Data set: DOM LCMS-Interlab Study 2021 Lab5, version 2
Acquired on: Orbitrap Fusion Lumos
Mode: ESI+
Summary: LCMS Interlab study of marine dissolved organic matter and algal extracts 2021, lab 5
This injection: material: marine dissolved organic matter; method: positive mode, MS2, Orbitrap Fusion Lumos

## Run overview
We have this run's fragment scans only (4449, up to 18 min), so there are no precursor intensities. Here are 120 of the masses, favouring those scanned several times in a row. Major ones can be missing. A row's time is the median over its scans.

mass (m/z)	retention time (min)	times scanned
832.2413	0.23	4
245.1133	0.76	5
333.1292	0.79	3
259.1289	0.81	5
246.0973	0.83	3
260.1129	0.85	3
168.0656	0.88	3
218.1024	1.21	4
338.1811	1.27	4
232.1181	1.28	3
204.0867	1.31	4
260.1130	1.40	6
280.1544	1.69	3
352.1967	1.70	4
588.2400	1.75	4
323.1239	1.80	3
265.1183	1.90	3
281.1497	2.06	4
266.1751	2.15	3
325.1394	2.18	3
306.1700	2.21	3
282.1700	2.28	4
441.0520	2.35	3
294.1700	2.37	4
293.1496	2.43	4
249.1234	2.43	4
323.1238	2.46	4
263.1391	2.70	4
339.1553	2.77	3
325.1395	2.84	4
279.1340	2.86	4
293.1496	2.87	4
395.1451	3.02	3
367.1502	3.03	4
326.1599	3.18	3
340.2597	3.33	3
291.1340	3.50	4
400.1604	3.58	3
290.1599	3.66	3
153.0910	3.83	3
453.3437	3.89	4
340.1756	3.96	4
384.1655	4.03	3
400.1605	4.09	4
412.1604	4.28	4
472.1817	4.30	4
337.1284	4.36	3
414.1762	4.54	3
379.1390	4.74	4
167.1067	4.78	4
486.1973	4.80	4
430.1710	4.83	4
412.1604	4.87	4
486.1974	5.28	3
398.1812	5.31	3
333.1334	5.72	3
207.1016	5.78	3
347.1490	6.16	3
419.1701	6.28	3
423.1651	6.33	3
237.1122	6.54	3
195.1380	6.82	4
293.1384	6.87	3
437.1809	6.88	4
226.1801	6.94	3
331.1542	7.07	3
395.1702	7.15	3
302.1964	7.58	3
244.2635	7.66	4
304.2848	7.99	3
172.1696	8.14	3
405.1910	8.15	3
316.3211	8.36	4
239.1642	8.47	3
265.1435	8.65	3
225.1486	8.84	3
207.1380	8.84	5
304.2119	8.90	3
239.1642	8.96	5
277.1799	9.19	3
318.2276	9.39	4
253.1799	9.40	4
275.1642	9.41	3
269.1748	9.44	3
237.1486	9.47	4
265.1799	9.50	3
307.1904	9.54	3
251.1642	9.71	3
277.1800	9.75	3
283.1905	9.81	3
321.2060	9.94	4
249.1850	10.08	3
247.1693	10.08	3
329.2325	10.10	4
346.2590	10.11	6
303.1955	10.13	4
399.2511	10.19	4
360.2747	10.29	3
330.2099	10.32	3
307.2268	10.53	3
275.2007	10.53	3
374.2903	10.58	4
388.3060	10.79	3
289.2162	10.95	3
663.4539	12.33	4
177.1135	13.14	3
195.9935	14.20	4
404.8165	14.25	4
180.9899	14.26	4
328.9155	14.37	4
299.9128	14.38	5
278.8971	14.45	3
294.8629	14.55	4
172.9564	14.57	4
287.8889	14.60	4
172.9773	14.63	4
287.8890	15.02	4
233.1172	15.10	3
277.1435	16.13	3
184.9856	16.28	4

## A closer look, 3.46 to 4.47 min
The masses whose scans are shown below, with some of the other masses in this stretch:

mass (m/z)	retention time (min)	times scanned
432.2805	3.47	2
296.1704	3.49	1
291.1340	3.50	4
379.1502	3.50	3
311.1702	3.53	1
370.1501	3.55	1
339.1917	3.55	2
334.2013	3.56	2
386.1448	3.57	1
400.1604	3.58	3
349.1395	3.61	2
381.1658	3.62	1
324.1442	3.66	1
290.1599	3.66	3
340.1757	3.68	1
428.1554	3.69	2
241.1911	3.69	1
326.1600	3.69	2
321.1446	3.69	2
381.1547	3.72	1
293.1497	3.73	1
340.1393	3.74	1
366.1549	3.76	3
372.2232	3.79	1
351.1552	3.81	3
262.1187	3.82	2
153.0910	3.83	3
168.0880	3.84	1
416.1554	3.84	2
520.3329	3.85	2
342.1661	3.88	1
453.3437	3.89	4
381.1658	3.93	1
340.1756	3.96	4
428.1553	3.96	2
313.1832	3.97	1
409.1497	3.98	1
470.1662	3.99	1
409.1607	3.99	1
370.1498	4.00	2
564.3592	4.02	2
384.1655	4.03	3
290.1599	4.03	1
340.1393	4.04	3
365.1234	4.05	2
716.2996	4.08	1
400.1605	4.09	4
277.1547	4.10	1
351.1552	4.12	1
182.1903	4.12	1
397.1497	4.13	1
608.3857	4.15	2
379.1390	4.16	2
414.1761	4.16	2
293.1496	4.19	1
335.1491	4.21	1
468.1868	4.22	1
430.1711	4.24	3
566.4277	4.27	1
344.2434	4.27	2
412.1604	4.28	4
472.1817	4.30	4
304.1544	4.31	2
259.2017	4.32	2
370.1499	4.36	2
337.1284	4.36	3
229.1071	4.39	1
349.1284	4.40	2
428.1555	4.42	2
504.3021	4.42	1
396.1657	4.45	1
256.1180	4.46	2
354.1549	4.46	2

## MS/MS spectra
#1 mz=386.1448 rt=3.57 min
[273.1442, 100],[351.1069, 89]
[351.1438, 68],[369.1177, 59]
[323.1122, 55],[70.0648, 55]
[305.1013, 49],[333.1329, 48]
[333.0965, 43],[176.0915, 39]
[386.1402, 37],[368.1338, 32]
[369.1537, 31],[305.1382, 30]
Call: Ion formula C17H24NO9+; adduct and structure open.
Peaks:
  176.0915 C7H14NO4+
  305.1013 C16H17O6+
  323.1122 C16H19O7+ loss of CH5NO2
  333.0965 C17H17O7+ loss of 2 H2O + NH3
  351.1069 C17H19O8+ loss of H2O + NH3
  368.1338 C17H22NO8+ loss of H2O
  369.1177 C17H21O9+ loss of NH3
  386.1402 precursor

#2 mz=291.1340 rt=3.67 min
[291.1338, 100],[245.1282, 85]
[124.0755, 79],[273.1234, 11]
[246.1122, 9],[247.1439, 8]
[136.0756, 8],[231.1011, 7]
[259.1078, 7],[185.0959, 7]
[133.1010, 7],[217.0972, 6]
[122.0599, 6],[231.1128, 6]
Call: Ion formula C15H19N2O4+; adduct and structure open.
Peaks:
  122.0599 C7H8NO+ loss of C8H11NO3
  124.0755 C7H10NO+ loss of C8H9NO3
  133.1010 C10H13+ loss of C5H6N2O4
  136.0756 C8H10NO+ loss of C7H9NO3
  185.0959 C13H13O+ loss of C2H6N2O3
  217.0972 C12H13N2O2+ loss of C3H6O2
  231.1011 C14H15O3+ loss of CH4N2O
  231.1128 C13H15N2O2+ loss of C2H4O2
  245.1282 C14H17N2O2+ loss of CH2O2
  246.1122 C14H16NO3+ loss of CH3NO
  247.1439 C14H19N2O2+ loss of CO2
  259.1078 C14H15N2O3+ loss of CH4O
  273.1234 C15H17N2O3+ loss of H2O
  291.1338 precursor

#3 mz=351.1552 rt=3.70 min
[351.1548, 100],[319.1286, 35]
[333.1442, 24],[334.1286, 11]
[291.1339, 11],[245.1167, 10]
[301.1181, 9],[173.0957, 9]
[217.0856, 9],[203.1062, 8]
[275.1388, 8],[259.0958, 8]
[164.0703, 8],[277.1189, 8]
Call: Ion formula C17H23N2O6+; adduct and structure open.
Peaks:
  164.0703 C9H10NO2+ loss of C8H13NO4
  173.0957 C12H13O+ loss of C5H10N2O5
  203.1062 C13H15O2+ loss of C4H8N2O4
  217.0856 C13H13O3+ loss of C4H10N2O3
  245.1167 C15H17O3+ loss of C2H6N2O3
  259.0958 C15H15O4+ loss of C2H8N2O2
  275.1388 C15H19N2O3+ loss of C2H4O3
  291.1339 C15H19N2O4+ loss of C2H4O2
  301.1181 C16H17N2O4+
  319.1286 C16H19N2O5+ loss of CH4O
  333.1442 C17H21N2O5+ loss of H2O
  334.1286 C17H20NO6+ loss of NH3
  351.1548 precursor

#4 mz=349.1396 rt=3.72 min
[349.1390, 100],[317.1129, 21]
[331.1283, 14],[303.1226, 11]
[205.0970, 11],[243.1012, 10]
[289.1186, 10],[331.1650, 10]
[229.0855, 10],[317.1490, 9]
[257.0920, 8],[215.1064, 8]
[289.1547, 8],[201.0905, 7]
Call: Tentative composition C17H21N2O6+.
Peaks:
  201.0905 C13H13O2+ loss of C4H8N2O4
  205.0970 C11H13N2O2+ loss of C6H8O4
  215.1064 C14H15O2+ loss of C3H6N2O4
  229.0855 C14H13O3+ loss of C3H8N2O3
  243.1012 C15H15O3+ loss of C2H6N2O3
  257.0920 C14H13N2O3+ loss of C3H8O3
  289.1186 C15H17N2O4+ loss of C2H4O2
  317.1129 C16H17N2O5+ loss of CH4O
  331.1283 C17H19N2O5+ loss of H2O
  349.1390 precursor

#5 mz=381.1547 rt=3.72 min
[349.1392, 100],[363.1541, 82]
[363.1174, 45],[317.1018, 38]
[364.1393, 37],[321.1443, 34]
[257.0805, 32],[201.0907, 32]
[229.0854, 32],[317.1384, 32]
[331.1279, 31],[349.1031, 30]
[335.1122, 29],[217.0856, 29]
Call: Tentative composition C19H25O8+. The call may need more than this one scan.
Peaks:
  201.0907 C13H13O2+ loss of C6H12O6
  217.0856 C13H13O3+ loss of C6H12O5
  229.0854 C14H13O3+ loss of C5H12O5
  317.1018 C17H17O6+
  317.1384 C18H21O5+ loss of CH2O2 + H2O
  335.1122 C17H19O7+ loss of C2H6O

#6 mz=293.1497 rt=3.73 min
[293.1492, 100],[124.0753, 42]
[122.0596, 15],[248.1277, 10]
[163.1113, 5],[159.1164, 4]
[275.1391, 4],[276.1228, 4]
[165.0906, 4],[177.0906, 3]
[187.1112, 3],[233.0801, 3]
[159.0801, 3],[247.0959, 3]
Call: Likely formula C15H20N2O4 ([M+H]+, ion C15H21N2O4+).
Peaks:
  122.0596 C7H8NO+ loss of C8H13NO3
  124.0753 C7H10NO+ loss of C8H11NO3
  159.0801 C11H11O+ loss of C4H10N2O3
  159.1164 C12H15+ loss of C3H6N2O4
  163.1113 C11H15O+ loss of C4H6N2O3
  165.0906 C10H13O2+ loss of C5H8N2O2
  177.0906 C11H13O2+ loss of C4H8N2O2
  187.1112 C13H15O+ loss of C2H6N2O3
  233.0801 C13H13O4+ loss of C2H8N2
  247.0959 C14H15O4+ loss of CH6N2
  248.1277 C14H18NO3+ loss of CH3NO
  275.1391 C15H19N2O3+ loss of H2O
  276.1228 C15H18NO4+ loss of NH3
  293.1492 precursor

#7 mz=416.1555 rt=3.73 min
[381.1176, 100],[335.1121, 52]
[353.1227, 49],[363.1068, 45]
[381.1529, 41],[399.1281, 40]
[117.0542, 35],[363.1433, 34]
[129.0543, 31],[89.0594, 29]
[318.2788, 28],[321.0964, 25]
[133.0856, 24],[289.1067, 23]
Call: Likely formula C18H22O10 ([M+NH4]+, ion C18H26NO10+).
Peaks:
  89.0594 C4H9O2+
  117.0542 C5H9O3+
  129.0543 C6H9O3+
  133.0856 C6H13O3+
  289.1067 C16H17O5+
  321.0964 C16H17O7+
  335.1121 C17H19O7+
  353.1227 C17H21O8+ loss of CH5NO2
  363.1068 C18H19O8+ loss of 2 H2O + NH3
  381.1176 C18H21O9+ loss of H2O + NH3
  399.1281 C18H23O10+ loss of NH3

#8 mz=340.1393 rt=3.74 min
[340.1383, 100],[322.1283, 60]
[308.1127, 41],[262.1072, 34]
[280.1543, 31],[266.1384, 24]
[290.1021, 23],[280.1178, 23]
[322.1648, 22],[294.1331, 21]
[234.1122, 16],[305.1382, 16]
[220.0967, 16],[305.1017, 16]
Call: Ion formula C16H22NO7+; adduct and structure open.
Peaks:
  220.0967 C12H14NO3+ loss of C4H8O4
  234.1122 C13H16NO3+ loss of C3H6O4
  262.1072 C14H16NO4+ loss of C2H6O3
  266.1384 C14H20NO4+ loss of C2H2O3
  280.1178 C14H18NO5+ loss of C2H4O2
  290.1021 C15H16NO5+
  294.1331 C15H20NO5+ loss of CH2O2
  305.1017 C16H17O6+ loss of H2O + NH3
  308.1127 C15H18NO6+ loss of CH4O
  322.1283 C16H20NO6+ loss of H2O
  340.1383 precursor

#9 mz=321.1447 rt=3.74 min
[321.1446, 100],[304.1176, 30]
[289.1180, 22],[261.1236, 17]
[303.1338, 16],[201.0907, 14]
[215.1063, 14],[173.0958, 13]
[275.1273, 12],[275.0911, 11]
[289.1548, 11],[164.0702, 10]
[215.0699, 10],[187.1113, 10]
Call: Ion formula C16H21N2O5+; adduct and structure open.
Peaks:
  164.0702 C9H10NO2+ loss of C7H11NO3
  173.0958 C12H13O+ loss of C4H8N2O4
  187.1113 C13H15O+ loss of C3H6N2O4
  201.0907 C13H13O2+ loss of C3H8N2O3
  215.0699 C13H11O3+ loss of C3H10N2O2
  215.1063 C14H15O2+ loss of C2H6N2O3
  261.1236 C14H17N2O3+ loss of C2H4O2
  275.0911 C15H15O5+ loss of CH6N2
  289.1180 C15H17N2O4+ loss of CH4O
  303.1338 C16H19N2O4+ loss of H2O
  304.1176 C16H18NO5+ loss of NH3
  321.1446 precursor

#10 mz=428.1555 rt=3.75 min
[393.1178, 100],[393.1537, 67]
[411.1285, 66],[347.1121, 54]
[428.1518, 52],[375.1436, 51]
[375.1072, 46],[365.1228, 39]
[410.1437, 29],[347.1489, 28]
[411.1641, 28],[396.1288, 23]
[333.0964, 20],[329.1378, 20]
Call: Ion formula C19H26NO10+; adduct and structure open.
Peaks:
  333.0964 C17H17O7+
  347.1121 C18H19O7+
  365.1228 C18H21O8+ loss of CH5NO2
  375.1072 C19H19O8+ loss of 2 H2O + NH3
  393.1178 C19H21O9+ loss of H2O + NH3
  396.1288 C18H22NO9+ loss of CH4O
  410.1437 C19H24NO9+ loss of H2O
  411.1285 C19H23O10+ loss of NH3
  428.1518 precursor

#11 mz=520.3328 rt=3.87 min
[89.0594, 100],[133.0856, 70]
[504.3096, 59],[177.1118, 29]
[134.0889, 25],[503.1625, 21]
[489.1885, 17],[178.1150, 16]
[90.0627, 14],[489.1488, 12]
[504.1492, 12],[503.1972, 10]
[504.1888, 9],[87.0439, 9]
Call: Likely undecaethylene glycol, OCCOCCOCCOCCOCCOCCOCCOCCOCCOCCOCCO (C22H46O12, [M+NH4]+). Class: Organooxygen compounds. A better scan would help confirm this.
Ranked candidates for C22H46O12 [M+NH4]+:
  undecaethylene glycol, OCCOCCOCCOCCOCCOCCOCCOCCOCCOCCOCCO: 77%
  CCOC(O)COCCOCCOCCOCCOCCOCCOCCOCCOCCO: 4%
  not listed: 19%
Peaks:
  87.0439 C4H7O2+
  89.0594 C4H9O2+
  133.0856 C6H13O3+
  177.1118 C8H17O4+

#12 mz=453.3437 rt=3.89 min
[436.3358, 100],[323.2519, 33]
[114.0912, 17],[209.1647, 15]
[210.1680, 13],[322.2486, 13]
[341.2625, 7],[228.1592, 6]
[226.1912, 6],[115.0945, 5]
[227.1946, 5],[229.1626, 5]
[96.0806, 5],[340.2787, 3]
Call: Tentative composition C24H45N4O4+. Much of the strong signal is not assigned to this ion.

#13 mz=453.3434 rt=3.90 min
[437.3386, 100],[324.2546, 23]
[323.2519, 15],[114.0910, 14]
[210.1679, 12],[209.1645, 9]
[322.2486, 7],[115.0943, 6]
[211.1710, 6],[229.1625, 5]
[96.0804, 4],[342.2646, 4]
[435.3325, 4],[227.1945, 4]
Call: Ion formula C24H45N4O4+; adduct and structure open. A better scan would help confirm this. Much of the strong signal is not assigned to this ion.

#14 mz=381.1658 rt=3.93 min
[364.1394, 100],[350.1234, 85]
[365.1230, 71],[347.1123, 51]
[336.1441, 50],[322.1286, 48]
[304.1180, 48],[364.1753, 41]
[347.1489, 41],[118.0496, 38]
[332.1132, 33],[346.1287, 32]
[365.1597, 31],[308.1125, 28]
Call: Tentative composition C18H25N2O7+.
Peaks:
  118.0496 C4H8NO3+
  304.1180 C16H18NO5+ loss of C2H7NO2
  308.1125 C15H18NO6+ loss of C3H7NO
  322.1286 C16H20NO6+ loss of C2H5NO
  336.1441 C17H22NO6+ loss of CH3NO
  346.1287 C18H20NO6+ loss of H2O + NH3
  350.1234 C17H20NO7+ loss of CH5N

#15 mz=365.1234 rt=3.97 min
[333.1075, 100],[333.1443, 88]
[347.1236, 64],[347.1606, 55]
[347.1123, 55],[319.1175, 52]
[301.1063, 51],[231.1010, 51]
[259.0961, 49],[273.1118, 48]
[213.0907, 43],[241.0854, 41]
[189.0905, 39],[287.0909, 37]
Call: Likely formula C18H20O8 ([M+H]+, ion C18H21O8+).
Peaks:
  189.0905 C12H13O2+ loss of C6H8O6
  213.0907 C14H13O2+ loss of C4H8O6
  231.1010 C14H15O3+ loss of C4H6O5
  241.0854 C15H13O3+ loss of C3H8O5
  259.0961 C15H15O4+ loss of C3H6O4
  273.1118 C16H17O4+ loss of C2H4O4
  287.0909 C16H15O5+ loss of C2H6O3
  301.1063 C17H17O5+ loss of CH2O2 + H2O
  319.1175 C17H19O6+ loss of CH2O2
  347.1123 C18H19O7+ loss of H2O

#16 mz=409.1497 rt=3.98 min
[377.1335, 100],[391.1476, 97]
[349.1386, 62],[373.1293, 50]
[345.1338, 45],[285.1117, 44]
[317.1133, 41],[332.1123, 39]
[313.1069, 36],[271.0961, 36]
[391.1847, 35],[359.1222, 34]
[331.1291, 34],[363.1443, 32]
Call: Precursor loses CH2O2 to 363.1443, CH2O2 + H2O to 345.1338. No confident formula. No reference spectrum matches.

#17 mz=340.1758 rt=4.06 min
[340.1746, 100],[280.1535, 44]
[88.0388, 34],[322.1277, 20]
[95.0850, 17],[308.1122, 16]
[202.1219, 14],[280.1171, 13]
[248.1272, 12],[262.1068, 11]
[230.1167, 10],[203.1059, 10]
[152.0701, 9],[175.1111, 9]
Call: Likely formula C17H25NO6 ([M+H]+, ion C17H26NO6+). Class: Carboxylic acids and derivatives.
Peaks:
  88.0388 C3H6NO2+
  95.0850 C7H11+
  152.0701 C8H10NO2+ loss of C9H16O4
  175.1111 C12H15O+ loss of C5H11NO5
  202.1219 C13H16NO+ loss of C4H10O5
  203.1059 C13H15O2+ loss of C4H11NO4
  230.1167 C14H16NO2+
  248.1272 C14H18NO3+ loss of C3H8O3
  262.1068 C14H16NO4+
  280.1171 C14H18NO5+ loss of C3H8O
  280.1535 C15H22NO4+ loss of C2H4O2
  340.1746 precursor

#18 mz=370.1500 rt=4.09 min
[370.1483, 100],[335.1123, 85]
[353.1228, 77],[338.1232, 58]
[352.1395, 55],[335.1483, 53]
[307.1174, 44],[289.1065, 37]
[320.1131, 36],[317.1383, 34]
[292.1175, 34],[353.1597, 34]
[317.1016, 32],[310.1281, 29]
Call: Ion formula C17H24NO8+; adduct and structure open.
Peaks:
  289.1065 C16H17O5+
  292.1175 C15H18NO5+ loss of C2H6O3
  307.1174 C16H19O6+ loss of CH5NO2
  310.1281 C15H20NO6+ loss of C2H4O2
  317.1016 C17H17O6+ loss of 2 H2O + NH3
  320.1131 C16H18NO6+
  335.1123 C17H19O7+ loss of H2O + NH3
  338.1232 C16H20NO7+ loss of CH4O
  353.1228 C17H21O8+ loss of NH3
  370.1483 precursor

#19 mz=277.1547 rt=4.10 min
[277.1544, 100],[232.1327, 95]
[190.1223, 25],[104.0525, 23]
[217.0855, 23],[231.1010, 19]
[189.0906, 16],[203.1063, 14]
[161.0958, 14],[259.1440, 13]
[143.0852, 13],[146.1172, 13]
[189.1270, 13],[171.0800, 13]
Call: Ion formula C15H21N2O3+; adduct and structure open.
Peaks:
  143.0852 C11H11+ loss of C4H10N2O3
  146.1172 C7H16NO2+ loss of C8H5NO
  161.0958 C11H13O+ loss of C4H8N2O2
  171.0800 C12H11O+ loss of C3H10N2O2
  189.0906 C12H13O2+ loss of C3H8N2O
  189.1270 C13H17O+ loss of C2H4N2O2
  190.1223 C12H16NO+ loss of C3H5NO2
  203.1063 C13H15O2+ loss of C2H6N2O
  217.0855 C13H13O3+ loss of C2H8N2
  231.1010 C14H15O3+ loss of CH6N2
  232.1327 C14H18NO2+ loss of CH3NO
  259.1440 C15H19N2O2+ loss of H2O
  277.1544 precursor

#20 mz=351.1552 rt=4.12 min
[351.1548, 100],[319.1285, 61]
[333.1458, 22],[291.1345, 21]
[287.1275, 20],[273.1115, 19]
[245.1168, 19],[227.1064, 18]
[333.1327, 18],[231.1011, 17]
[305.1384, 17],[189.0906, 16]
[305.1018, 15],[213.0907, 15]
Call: Tentative composition C17H23N2O6+.
Peaks:
  189.0906 C12H13O2+ loss of C5H10N2O4
  213.0907 C14H13O2+ loss of C3H10N2O4
  227.1064 C15H15O2+ loss of C2H8N2O4
  231.1011 C14H15O3+ loss of C3H8N2O3
  245.1168 C15H17O3+ loss of C2H6N2O3
  273.1115 C16H17O4+ loss of CH6N2O2
  305.1018 C16H17O6+ loss of CH6N2
  319.1285 C16H19N2O5+ loss of CH4O
  351.1548 precursor

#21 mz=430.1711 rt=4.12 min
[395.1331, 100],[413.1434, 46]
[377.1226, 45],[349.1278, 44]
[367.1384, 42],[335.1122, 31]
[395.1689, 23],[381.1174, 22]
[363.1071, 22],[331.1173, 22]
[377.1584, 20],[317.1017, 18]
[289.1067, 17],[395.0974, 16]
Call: Likely formula C19H24O10 ([M+NH4]+, ion C19H28NO10+).
Peaks:
  289.1067 C16H17O5+
  317.1017 C17H17O6+
  331.1173 C18H19O6+
  335.1122 C17H19O7+
  349.1278 C18H21O7+
  363.1071 C18H19O8+
  367.1384 C18H23O8+ loss of CH5NO2
  377.1226 C19H21O8+ loss of 2 H2O + NH3
  381.1174 C18H21O9+
  395.1331 C19H23O9+ loss of H2O + NH3
  413.1434 C19H25O10+ loss of NH3

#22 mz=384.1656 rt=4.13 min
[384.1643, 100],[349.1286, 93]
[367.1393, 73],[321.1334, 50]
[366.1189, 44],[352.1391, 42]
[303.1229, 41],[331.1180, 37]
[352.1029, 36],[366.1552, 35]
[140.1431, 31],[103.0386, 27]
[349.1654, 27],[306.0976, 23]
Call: Ion formula C18H26NO8+; adduct and structure open.

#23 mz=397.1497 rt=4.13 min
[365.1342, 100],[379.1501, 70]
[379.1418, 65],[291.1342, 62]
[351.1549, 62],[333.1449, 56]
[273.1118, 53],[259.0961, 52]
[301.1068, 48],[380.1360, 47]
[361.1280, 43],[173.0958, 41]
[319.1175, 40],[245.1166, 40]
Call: Likely formula C19H24O9 ([M+H]+, ion C19H25O9+).
Peaks:
  173.0958 C12H13O+
  245.1166 C15H17O3+ loss of C4H8O6
  259.0961 C15H15O4+ loss of C4H10O5
  273.1118 C16H17O4+ loss of C3H8O5
  301.1068 C17H17O5+
  319.1175 C17H19O6+ loss of C2H6O3
  361.1280 C19H21O7+ loss of 2 H2O

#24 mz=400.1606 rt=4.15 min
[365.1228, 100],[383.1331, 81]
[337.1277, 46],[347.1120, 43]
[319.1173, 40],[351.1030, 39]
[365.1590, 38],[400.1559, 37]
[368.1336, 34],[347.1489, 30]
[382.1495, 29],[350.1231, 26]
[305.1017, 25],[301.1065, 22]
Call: Ion formula C18H26NO9+; adduct and structure open.
Peaks:
  301.1065 C17H17O5+
  305.1017 C16H17O6+
  319.1173 C17H19O6+
  337.1277 C17H21O7+ loss of CH5NO2
  347.1120 C18H19O7+ loss of 2 H2O + NH3
  350.1231 C17H20NO7+
  365.1228 C18H21O8+ loss of H2O + NH3
  368.1336 C17H22NO8+ loss of CH4O
  382.1495 C18H24NO8+ loss of H2O
  383.1331 C18H23O9+ loss of NH3
  400.1559 precursor

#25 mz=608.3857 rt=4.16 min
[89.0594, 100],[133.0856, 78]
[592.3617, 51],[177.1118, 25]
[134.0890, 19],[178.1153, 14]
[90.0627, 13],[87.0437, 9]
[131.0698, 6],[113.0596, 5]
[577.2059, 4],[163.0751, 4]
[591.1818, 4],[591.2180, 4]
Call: HO-PEG13-OH, OCCOCCOCCOCCOCCOCCOCCOCCOCCOCCOCCOCCOCCO; C26H54O14, [M+NH4]+. No standard was run. Class: Organooxygen compounds.
Ranked candidates for C26H54O14 [M+NH4]+:
  HO-PEG13-OH, OCCOCCOCCOCCOCCOCCOCCOCCOCCOCCOCCOCCOCCO: 93%
  not listed: 7%
Peaks:
  87.0437 C4H7O2+
  89.0594 C4H9O2+
  113.0596 C6H9O2+
  131.0698 C6H11O3+
  133.0856 C6H13O3+
  163.0751 C10H11O2+
  177.1118 C8H17O4+

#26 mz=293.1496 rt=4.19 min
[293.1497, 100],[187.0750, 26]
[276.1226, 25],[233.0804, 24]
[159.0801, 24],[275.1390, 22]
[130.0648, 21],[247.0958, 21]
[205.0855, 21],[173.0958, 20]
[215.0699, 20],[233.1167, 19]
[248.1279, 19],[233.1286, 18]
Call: Ion formula C15H21N2O4+; adduct and structure open.
Ranked candidates for C15H20N2O4 [M+H]+:
  Epiderstatin, CC1CC(C)C(O)=NC1=CC(=O)CC1CC(=O)N=C(O)C1: 8%
  Bripiodionen, CC(C)C1OC(=C2C(=O)C(CC(N)=O)N=C2O)C=CC1C: 7%
  not listed: 85%
Peaks:
  130.0648 C9H8N+ loss of C6H13NO4
  159.0801 C11H11O+ loss of C4H10N2O3
  173.0958 C12H13O+ loss of C3H8N2O3
  187.0750 C12H11O2+ loss of C3H10N2O2
  205.0855 C12H13O3+ loss of C3H8N2O
  215.0699 C13H11O3+
  233.0804 C13H13O4+ loss of C2H8N2
  233.1167 C14H17O3+ loss of CH4N2O
  233.1286 C13H17N2O2+ loss of C2H4O2
  247.0958 C14H15O4+ loss of CH6N2
  248.1279 C14H18NO3+ loss of CH3NO
  275.1390 C15H19N2O3+ loss of H2O
  276.1226 C15H18NO4+ loss of NH3
  293.1497 precursor

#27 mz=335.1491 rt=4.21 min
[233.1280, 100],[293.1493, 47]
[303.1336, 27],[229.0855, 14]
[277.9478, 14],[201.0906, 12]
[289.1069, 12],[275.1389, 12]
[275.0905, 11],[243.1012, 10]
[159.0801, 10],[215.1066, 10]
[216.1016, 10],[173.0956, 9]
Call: Probably not a sample metabolite as such: calcium adduct ion, CaC12H27N2O6+.

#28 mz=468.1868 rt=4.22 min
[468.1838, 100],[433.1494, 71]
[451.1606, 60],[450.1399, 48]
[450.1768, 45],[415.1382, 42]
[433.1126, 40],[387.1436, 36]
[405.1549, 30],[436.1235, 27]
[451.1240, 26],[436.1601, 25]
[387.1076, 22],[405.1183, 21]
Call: Ion formula C22H30NO10+; adduct and structure open.

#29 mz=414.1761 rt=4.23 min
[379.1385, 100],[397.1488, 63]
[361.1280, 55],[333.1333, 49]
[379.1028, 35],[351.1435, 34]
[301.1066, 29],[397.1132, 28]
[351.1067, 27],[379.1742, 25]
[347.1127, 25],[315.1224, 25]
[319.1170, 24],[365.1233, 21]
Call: Appears at about the same time as scan 23, and together they fit one molecule, C19H24O9, as [M+H]+ there and [M+NH4]+ here. So this ion is probably C19H28NO9+.
Peaks:
  301.1066 C17H17O5+
  315.1224 C18H19O5+
  319.1170 C17H19O6+
  333.1333 C18H21O6+
  347.1127 C18H19O7+
  351.1067 C17H19O8+
  351.1435 C18H23O7+ loss of CH5NO2
  361.1280 C19H21O7+ loss of 2 H2O + NH3
  365.1233 C18H21O8+
  379.1385 C19H23O8+ loss of H2O + NH3
  397.1488 C19H25O9+ loss of NH3

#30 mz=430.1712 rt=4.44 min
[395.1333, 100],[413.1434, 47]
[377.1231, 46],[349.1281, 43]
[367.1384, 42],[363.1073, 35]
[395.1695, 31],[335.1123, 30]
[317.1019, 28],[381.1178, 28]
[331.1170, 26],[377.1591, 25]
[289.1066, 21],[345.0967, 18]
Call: Likely formula C19H24O10 ([M+NH4]+, ion C19H28NO10+).
Peaks:
  289.1066 C16H17O5+
  317.1019 C17H17O6+
  331.1170 C18H19O6+
  335.1123 C17H19O7+
  345.0967 C18H17O7+
  349.1281 C18H21O7+
  363.1073 C18H19O8+
  367.1384 C18H23O8+ loss of CH5NO2
  377.1231 C19H21O8+ loss of 2 H2O + NH3
  381.1178 C18H21O9+
  395.1333 C19H23O9+ loss of H2O + NH3
  413.1434 C19H25O10+ loss of NH3

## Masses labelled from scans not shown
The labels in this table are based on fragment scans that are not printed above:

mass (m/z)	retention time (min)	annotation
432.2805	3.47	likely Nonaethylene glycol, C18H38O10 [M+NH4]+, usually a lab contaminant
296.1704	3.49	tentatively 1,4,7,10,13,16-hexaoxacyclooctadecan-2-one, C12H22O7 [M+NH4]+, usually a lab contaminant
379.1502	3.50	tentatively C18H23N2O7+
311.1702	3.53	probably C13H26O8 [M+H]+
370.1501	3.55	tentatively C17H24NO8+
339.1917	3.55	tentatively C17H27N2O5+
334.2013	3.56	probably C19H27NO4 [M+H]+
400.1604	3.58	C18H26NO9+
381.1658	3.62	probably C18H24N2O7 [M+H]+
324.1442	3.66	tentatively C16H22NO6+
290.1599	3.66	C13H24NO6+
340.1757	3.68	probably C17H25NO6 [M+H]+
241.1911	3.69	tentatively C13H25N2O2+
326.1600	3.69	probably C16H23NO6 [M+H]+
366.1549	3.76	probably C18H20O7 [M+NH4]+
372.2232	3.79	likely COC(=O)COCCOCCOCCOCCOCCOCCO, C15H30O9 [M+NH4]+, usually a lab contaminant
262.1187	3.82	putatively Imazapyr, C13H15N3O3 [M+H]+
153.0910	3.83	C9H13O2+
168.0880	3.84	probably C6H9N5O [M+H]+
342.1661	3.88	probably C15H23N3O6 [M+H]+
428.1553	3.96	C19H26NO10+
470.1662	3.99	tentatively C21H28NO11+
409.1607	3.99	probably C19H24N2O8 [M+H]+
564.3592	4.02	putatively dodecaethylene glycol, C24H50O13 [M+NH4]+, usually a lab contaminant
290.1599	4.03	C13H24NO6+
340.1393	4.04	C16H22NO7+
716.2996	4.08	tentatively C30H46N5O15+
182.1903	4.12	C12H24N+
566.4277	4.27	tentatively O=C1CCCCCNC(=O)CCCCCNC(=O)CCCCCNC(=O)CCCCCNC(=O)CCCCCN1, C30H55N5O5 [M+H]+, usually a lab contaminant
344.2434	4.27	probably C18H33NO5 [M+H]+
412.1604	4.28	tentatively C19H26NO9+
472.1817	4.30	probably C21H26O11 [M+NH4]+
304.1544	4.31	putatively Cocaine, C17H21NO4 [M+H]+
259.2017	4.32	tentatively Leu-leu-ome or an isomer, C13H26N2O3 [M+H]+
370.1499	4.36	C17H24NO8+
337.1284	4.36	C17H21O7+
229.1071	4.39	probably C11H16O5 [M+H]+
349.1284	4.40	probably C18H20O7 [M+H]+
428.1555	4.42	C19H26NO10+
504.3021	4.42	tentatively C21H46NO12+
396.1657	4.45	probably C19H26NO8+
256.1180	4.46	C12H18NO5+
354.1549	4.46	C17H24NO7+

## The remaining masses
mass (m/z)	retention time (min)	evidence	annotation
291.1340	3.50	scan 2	C15H19N2O4+
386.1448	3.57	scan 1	C17H24NO9+
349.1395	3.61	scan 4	tentatively C17H21N2O6+
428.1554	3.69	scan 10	C19H26NO10+
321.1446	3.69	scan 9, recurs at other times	C16H21N2O5+ (perhaps background, or a peak's tail)
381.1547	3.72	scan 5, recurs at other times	tentatively C19H25O8+ (perhaps background, or a peak's tail)
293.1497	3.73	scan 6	probably C15H20N2O4 [M+H]+
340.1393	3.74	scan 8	C16H22NO7+
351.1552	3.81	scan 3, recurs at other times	C17H23N2O6+ (perhaps background, or a peak's tail)
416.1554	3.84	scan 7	probably C18H22O10 [M+NH4]+
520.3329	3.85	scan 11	likely undecaethylene glycol, C22H46O12 [M+NH4]+, usually a lab contaminant
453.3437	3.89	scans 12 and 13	tentatively C24H45N4O4+ (the spectrum may be mixed)
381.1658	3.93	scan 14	tentatively C18H25N2O7+
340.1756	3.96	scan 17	probably C17H25NO6 [M+H]+
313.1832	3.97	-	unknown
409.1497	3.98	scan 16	unknown
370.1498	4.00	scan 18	C17H24NO8+
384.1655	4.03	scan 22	probably C18H26NO8+
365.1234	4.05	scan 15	probably C18H20O8 [M+H]+
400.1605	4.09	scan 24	C18H26NO9+
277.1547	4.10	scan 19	C15H21N2O3+
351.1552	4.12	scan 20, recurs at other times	tentatively C17H23N2O6+ (perhaps background, or a peak's tail)
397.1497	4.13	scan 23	probably C19H24O9 [M+H]+
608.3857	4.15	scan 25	HO-PEG13-OH, C26H54O14 [M+NH4]+, usually a lab contaminant
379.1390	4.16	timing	probably [M+H-H2O]+ of the molecule that gives 397.1497 (C19H24O9)
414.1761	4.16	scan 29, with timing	probably [M+NH4]+ of the molecule that gives 397.1497 (C19H24O9)
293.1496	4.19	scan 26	C15H21N2O4+
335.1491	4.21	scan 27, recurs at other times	probably a calcium adduct ion (perhaps background, or a peak's tail)
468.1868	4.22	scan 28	probably C22H30NO10+
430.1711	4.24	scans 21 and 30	probably C19H24O10 [M+NH4]+

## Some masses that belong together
- At 4.13 min, 3 masses probably come from one molecule, C19H24O9: 397.1497 [M+H]+, 414.1761 [M+NH4]+ and 379.1390 [M+H-H2O]+.